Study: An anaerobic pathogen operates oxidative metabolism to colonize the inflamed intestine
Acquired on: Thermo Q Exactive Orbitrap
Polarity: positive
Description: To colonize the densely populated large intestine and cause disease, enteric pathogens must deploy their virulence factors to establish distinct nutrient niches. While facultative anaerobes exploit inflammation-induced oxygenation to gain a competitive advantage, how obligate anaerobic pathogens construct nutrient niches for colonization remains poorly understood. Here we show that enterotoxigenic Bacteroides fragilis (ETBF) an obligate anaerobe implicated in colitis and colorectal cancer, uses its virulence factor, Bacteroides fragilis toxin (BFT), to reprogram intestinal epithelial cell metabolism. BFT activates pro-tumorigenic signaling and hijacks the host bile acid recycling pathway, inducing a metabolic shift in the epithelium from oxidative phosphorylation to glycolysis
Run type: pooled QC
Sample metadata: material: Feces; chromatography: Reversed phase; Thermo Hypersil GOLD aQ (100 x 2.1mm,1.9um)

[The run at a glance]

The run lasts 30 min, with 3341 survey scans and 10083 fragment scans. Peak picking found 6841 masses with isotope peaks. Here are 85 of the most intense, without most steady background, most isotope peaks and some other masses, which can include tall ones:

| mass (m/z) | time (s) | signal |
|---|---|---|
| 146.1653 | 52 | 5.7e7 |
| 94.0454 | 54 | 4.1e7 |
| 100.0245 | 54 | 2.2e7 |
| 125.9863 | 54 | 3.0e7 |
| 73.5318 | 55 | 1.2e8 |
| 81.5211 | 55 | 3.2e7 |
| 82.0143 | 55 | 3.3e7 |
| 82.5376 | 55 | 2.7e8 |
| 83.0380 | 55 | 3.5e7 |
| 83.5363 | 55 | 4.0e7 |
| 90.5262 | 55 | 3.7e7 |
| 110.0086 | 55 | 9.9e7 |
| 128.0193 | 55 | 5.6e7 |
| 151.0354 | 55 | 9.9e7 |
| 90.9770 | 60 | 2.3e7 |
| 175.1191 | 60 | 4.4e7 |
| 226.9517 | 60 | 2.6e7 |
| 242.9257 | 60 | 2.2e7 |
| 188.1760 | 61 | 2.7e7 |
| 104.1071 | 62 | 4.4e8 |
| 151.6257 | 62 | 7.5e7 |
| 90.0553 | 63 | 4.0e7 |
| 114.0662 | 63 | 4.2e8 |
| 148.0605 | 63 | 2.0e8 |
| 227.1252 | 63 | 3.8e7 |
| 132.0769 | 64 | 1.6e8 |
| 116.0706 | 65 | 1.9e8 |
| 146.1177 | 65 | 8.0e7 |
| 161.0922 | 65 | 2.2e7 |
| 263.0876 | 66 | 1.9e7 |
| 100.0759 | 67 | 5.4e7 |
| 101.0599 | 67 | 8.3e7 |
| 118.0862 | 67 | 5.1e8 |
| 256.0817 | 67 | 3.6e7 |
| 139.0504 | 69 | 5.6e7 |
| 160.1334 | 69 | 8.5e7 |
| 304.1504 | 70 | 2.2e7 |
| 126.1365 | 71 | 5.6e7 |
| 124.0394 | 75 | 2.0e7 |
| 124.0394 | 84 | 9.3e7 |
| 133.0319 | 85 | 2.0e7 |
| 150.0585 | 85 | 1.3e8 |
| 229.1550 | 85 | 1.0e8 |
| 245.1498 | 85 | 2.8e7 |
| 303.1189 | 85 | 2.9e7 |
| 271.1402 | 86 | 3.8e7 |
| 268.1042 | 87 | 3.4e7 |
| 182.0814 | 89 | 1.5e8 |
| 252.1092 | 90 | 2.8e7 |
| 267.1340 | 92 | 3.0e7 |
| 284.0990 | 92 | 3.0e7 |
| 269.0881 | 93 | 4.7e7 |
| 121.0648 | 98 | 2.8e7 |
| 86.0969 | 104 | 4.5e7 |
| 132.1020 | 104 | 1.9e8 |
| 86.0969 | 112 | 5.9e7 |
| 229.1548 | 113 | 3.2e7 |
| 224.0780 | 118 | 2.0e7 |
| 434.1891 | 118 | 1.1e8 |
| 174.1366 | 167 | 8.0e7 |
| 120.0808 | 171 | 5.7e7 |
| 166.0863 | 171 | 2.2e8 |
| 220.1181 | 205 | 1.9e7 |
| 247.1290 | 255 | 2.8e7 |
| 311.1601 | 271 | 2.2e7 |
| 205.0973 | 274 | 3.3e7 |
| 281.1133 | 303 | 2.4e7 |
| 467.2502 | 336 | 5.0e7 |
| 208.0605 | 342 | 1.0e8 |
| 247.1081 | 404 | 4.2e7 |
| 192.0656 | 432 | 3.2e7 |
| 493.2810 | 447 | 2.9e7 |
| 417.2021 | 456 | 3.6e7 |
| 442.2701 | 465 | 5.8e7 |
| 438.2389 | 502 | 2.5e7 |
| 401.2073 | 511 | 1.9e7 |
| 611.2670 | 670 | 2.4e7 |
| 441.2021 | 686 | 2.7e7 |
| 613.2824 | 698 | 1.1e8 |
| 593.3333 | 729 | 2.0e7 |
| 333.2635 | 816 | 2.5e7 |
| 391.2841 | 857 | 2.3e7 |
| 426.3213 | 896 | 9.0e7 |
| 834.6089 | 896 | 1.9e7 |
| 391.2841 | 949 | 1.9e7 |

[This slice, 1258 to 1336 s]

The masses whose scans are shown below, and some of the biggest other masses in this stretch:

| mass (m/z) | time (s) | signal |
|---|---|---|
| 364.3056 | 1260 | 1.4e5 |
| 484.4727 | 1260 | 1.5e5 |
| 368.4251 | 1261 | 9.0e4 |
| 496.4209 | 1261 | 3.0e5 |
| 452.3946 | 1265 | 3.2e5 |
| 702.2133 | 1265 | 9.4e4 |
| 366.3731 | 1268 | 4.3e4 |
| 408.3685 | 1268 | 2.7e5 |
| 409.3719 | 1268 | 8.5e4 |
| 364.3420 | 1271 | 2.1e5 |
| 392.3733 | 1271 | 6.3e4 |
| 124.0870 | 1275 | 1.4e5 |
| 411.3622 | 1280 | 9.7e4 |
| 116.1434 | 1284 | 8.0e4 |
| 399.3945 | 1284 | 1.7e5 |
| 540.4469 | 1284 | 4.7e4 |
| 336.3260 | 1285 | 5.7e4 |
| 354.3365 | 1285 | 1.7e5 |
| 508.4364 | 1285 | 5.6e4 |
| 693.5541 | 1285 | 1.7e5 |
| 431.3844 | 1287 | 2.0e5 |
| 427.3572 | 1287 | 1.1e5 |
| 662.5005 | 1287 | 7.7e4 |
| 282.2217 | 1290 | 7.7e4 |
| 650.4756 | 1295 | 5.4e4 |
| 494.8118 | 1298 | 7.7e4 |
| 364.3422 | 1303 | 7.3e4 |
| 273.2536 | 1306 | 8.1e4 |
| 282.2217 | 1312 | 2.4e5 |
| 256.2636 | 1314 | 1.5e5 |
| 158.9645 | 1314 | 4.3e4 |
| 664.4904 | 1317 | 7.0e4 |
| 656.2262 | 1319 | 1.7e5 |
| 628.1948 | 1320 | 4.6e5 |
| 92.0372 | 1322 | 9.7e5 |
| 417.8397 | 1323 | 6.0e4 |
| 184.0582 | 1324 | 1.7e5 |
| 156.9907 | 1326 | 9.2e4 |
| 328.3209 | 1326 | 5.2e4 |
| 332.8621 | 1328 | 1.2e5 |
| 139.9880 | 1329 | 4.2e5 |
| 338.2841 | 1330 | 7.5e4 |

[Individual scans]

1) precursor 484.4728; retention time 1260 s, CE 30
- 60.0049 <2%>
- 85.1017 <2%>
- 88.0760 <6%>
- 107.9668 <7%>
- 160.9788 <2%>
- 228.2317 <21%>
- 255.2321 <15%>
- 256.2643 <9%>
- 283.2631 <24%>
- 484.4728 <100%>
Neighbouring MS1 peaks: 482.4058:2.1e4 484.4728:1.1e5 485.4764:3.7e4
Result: Tentative composition C30H62NO3+. (p = 0.75).
Peaks: m/z 484.4728 C30H62NO3+ precursor; m/z 283.2631 C18H35O2+; m/z 256.2643 C16H34NO+; m/z 255.2321 C16H31O2+; m/z 228.2317 C14H30NO+; m/z 88.0760 C4H10NO+; m/z 85.1017 C6H13+

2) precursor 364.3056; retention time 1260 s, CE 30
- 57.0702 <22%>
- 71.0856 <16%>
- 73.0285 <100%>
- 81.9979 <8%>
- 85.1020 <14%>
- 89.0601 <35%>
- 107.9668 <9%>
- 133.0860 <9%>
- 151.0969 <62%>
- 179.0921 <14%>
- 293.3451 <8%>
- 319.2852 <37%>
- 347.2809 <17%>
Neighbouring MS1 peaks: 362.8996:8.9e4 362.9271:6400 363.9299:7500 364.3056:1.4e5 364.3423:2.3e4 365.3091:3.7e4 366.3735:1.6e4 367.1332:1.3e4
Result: Likely 2-[2-(2-dodecoxyethoxy)ethoxy]ethyl formate, CCCCCCCCCCCCOCCOCCOCCOC=O or a close isomer (C19H38O5, [M+NH4]+). (p = 0.71). Class: Carboxylic acids and derivatives.
Peaks: m/z 319.2852 C18H39O4+; m/z 179.0921 C7H15O5+; m/z 151.0969 C6H15O4+; m/z 85.1020 C6H13+; m/z 73.0285 C3H5O2+; m/z 71.0856 C5H11+; m/z 57.0702 C4H9+

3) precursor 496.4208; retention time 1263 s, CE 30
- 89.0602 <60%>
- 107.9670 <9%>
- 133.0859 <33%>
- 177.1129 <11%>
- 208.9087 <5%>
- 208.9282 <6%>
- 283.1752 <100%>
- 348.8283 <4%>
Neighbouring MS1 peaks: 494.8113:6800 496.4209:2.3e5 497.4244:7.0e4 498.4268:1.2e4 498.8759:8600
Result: Likely formula C26H54O7 ([M+NH4]+, ion C26H58NO7+). (p = 0.90).
Peaks: m/z 283.1752 C12H27O7+

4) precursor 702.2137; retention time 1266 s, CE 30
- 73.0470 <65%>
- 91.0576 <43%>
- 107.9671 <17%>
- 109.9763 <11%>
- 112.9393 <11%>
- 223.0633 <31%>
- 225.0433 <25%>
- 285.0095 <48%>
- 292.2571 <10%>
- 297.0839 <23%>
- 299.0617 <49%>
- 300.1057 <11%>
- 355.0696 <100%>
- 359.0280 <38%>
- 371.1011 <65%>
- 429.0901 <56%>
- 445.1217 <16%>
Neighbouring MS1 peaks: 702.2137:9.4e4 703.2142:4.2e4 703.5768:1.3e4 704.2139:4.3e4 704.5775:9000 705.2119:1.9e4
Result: Likely siloxane background ion. (p = 0.95)

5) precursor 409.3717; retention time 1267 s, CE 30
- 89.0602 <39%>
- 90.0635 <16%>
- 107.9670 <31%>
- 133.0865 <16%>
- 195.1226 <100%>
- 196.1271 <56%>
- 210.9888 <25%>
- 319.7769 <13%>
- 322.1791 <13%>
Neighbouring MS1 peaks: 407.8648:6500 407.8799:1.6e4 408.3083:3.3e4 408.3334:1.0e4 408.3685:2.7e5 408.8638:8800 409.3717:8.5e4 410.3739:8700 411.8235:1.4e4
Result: Likely formula C22H46O5 ([M+NH4]+, ion C22H50NO5+). (p = 0.79) Class: Organooxygen compounds. The selected precursor is its M+1 isotope peak.

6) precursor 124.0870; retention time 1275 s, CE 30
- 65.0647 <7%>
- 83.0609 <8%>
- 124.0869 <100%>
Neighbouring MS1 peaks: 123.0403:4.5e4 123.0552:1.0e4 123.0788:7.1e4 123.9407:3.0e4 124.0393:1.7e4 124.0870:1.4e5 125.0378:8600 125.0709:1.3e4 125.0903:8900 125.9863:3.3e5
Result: Composition C6H10N3+; not identified further. Another ion of the same compound would help confirm this. (p = 0.97).
Peaks: m/z 124.0869 C6H10N3+ precursor; m/z 83.0609 C4H7N2+

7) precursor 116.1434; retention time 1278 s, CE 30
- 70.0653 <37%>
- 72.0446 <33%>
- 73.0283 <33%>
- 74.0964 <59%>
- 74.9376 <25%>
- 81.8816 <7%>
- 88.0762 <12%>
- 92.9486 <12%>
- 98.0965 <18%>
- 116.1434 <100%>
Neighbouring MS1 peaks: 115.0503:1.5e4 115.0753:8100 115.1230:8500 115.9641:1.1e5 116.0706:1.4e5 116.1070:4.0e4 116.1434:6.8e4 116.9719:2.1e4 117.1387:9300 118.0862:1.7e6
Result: Tentative composition C7H18N+. The spectrum may be mixed.

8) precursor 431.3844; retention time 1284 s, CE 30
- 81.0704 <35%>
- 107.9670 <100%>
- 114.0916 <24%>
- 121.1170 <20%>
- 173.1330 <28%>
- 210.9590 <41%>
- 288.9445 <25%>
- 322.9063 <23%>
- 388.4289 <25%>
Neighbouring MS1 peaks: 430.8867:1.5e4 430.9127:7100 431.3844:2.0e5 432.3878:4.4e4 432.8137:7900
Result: Small ions: 173.1330 C13H17+, 114.0916 C6H12NO+, 81.0704 C6H9+. Formula: undetermined. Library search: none.

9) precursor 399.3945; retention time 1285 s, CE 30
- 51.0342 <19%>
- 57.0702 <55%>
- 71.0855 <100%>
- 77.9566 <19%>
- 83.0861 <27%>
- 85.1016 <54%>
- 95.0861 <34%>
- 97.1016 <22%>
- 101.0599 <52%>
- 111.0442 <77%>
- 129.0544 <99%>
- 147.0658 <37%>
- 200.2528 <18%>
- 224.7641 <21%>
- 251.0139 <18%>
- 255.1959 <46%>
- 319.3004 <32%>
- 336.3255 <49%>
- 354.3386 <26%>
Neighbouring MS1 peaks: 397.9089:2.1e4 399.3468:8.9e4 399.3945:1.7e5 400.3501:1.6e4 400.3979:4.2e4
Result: Small ions: 147.0658 C6H11O4+, 129.0544 C6H9O3+, 111.0442 C6H7O2+, 101.0599 C5H9O2+, 97.1016 C7H13+, 95.0861 C7H11+, 85.1016 C6H13+, 83.0861 C6H11+, 71.0855 C5H11+, 57.0702 C4H9+. Formula: undetermined. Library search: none.

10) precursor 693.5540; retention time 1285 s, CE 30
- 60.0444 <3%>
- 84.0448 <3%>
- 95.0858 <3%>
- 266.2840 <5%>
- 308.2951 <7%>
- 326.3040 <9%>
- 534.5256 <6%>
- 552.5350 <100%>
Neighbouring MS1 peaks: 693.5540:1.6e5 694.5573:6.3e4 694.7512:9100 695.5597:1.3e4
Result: Likely formula C37H77N2O7P ([M+H]+, ion C37H78N2O7P+). (p = 0.97).
Peaks: m/z 552.5350 C35H70NO3+; m/z 534.5256 C35H68NO2+; m/z 308.2951 C20H38NO+; m/z 266.2840 C18H36N+

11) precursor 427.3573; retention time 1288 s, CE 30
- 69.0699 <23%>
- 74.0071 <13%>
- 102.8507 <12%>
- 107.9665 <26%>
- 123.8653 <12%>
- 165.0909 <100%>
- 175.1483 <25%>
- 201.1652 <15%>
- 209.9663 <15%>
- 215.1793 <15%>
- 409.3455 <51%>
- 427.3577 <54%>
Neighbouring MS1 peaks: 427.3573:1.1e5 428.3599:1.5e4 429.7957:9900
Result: Likely formula C29H46O2 ([M+H]+, ion C29H47O2+). (p = 0.70).
Peaks: m/z 427.3577 C29H47O2+ precursor; m/z 215.1793 C16H23+; m/z 175.1483 C13H19+; m/z 165.0909 C10H13O2+; m/z 69.0699 C5H9+

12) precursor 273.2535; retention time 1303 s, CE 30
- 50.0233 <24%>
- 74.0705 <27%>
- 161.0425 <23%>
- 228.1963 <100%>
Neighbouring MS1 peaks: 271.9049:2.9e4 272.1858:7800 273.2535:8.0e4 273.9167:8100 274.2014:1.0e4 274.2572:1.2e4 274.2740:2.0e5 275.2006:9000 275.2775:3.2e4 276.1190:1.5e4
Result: Tentative composition C15H33N2O2+. (p = 0.52).
Peaks: m/z 228.1963 C13H26NO2+

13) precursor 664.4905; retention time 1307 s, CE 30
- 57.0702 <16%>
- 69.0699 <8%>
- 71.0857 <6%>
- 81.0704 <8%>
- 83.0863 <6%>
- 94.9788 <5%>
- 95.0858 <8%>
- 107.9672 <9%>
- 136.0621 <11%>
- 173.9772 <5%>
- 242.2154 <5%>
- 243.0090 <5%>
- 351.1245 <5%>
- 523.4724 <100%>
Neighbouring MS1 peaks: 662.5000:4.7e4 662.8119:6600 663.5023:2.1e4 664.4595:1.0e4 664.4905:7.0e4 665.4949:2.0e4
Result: [M+H]+ of PE 30:0, C35H70NO8P (rule-based lipid annotation). Sum composition; the individual chains are not resolved.
Peaks: m/z 523.4724 C33H63O4+; m/z 95.0858 C7H11+; m/z 83.0863 C6H11+; m/z 81.0704 C6H9+; m/z 71.0857 C5H11+; m/z 69.0699 C5H9+; m/z 57.0702 C4H9+

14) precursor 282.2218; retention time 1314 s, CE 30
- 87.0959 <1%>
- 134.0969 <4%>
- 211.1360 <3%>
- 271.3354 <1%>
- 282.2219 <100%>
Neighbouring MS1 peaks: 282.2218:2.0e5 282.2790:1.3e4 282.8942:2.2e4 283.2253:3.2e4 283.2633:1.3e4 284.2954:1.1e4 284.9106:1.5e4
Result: Composition C20H28N+; not identified further. (p = 0.96).
Peaks: m/z 282.2219 C20H28N+ precursor; m/z 211.1360 C15H17N+•; m/z 134.0969 C9H12N+

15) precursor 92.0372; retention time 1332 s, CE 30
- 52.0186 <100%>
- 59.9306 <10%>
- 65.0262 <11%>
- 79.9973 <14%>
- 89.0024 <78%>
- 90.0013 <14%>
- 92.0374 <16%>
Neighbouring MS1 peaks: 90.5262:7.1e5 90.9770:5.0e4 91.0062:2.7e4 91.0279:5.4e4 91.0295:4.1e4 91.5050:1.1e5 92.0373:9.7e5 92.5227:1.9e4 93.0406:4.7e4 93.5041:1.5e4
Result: Precursor loses HCN to 65.0262. Small ions: 52.0186 C3H2N+. Formula: undetermined. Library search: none.

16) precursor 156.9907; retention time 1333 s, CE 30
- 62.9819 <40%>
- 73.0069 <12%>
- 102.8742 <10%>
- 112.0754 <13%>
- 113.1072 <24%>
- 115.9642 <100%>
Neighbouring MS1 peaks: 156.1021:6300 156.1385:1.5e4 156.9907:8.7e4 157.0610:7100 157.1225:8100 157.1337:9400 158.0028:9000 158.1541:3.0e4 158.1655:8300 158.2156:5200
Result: Likely inorganic or metal-containing ion. (p = 0.80)

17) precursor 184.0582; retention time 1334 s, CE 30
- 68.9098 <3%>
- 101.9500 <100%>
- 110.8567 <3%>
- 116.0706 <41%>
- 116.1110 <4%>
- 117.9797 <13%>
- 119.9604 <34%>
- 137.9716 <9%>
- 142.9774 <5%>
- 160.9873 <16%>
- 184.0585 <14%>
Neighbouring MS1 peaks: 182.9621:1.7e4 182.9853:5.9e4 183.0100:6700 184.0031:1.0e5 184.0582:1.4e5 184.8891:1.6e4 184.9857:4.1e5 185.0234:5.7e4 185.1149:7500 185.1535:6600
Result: Likely inorganic or metal-containing ion. (p = 0.80)

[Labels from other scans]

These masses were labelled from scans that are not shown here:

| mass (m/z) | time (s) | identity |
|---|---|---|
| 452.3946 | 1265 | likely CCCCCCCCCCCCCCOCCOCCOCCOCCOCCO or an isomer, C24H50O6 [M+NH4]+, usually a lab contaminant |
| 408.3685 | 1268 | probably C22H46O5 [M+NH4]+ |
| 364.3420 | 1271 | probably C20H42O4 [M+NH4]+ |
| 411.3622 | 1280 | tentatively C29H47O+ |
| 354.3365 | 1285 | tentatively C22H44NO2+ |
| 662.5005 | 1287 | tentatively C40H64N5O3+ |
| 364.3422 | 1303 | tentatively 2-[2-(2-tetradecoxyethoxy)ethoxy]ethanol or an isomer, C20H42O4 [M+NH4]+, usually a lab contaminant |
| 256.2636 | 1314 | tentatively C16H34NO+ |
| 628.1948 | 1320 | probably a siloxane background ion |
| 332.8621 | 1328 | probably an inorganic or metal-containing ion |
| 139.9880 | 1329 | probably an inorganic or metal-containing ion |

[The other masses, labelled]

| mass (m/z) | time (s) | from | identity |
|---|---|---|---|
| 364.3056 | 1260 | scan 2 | likely 2-[2-(2-dodecoxyethoxy)ethoxy]ethyl formate or an isomer, C19H38O5 [M+NH4]+, usually a lab contaminant |
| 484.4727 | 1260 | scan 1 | tentatively C30H62NO3+ |
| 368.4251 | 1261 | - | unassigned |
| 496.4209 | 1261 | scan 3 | probably C26H54O7 [M+NH4]+ |
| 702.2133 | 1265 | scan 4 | probably a siloxane background ion |
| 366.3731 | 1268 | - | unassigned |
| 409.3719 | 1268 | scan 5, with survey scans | probably an isotope peak of 408.3685 |
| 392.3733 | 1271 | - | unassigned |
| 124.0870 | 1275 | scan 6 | probably C6H10N3+ |
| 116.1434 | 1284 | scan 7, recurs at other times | tentatively C7H18N+ (the spectrum may be mixed) (perhaps background, or a peak's tail) |
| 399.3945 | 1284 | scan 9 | unassigned |
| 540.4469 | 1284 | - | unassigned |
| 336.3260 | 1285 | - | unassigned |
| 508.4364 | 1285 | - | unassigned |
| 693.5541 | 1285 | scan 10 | probably C37H77N2O7P [M+H]+ |
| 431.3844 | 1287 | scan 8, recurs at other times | unassigned (perhaps background, or a peak's tail) |
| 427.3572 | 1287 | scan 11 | probably C29H46O2 [M+H]+ |
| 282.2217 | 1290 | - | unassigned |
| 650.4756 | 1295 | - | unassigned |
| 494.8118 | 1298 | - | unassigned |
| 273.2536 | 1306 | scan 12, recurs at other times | tentatively C15H33N2O2+ (perhaps background, or a peak's tail) |
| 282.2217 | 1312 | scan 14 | C20H28N+ |
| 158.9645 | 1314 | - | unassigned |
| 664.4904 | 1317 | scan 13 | PE 30:0, C35H70NO8P [M+H]+ |
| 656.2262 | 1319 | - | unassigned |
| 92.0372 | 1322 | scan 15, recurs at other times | unassigned (perhaps background, or a peak's tail) |
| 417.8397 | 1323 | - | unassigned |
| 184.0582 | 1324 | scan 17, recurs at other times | probably an inorganic or metal-containing ion (perhaps background, or a peak's tail) |
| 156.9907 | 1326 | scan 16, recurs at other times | probably an inorganic or metal-containing ion (perhaps background, or a peak's tail) |
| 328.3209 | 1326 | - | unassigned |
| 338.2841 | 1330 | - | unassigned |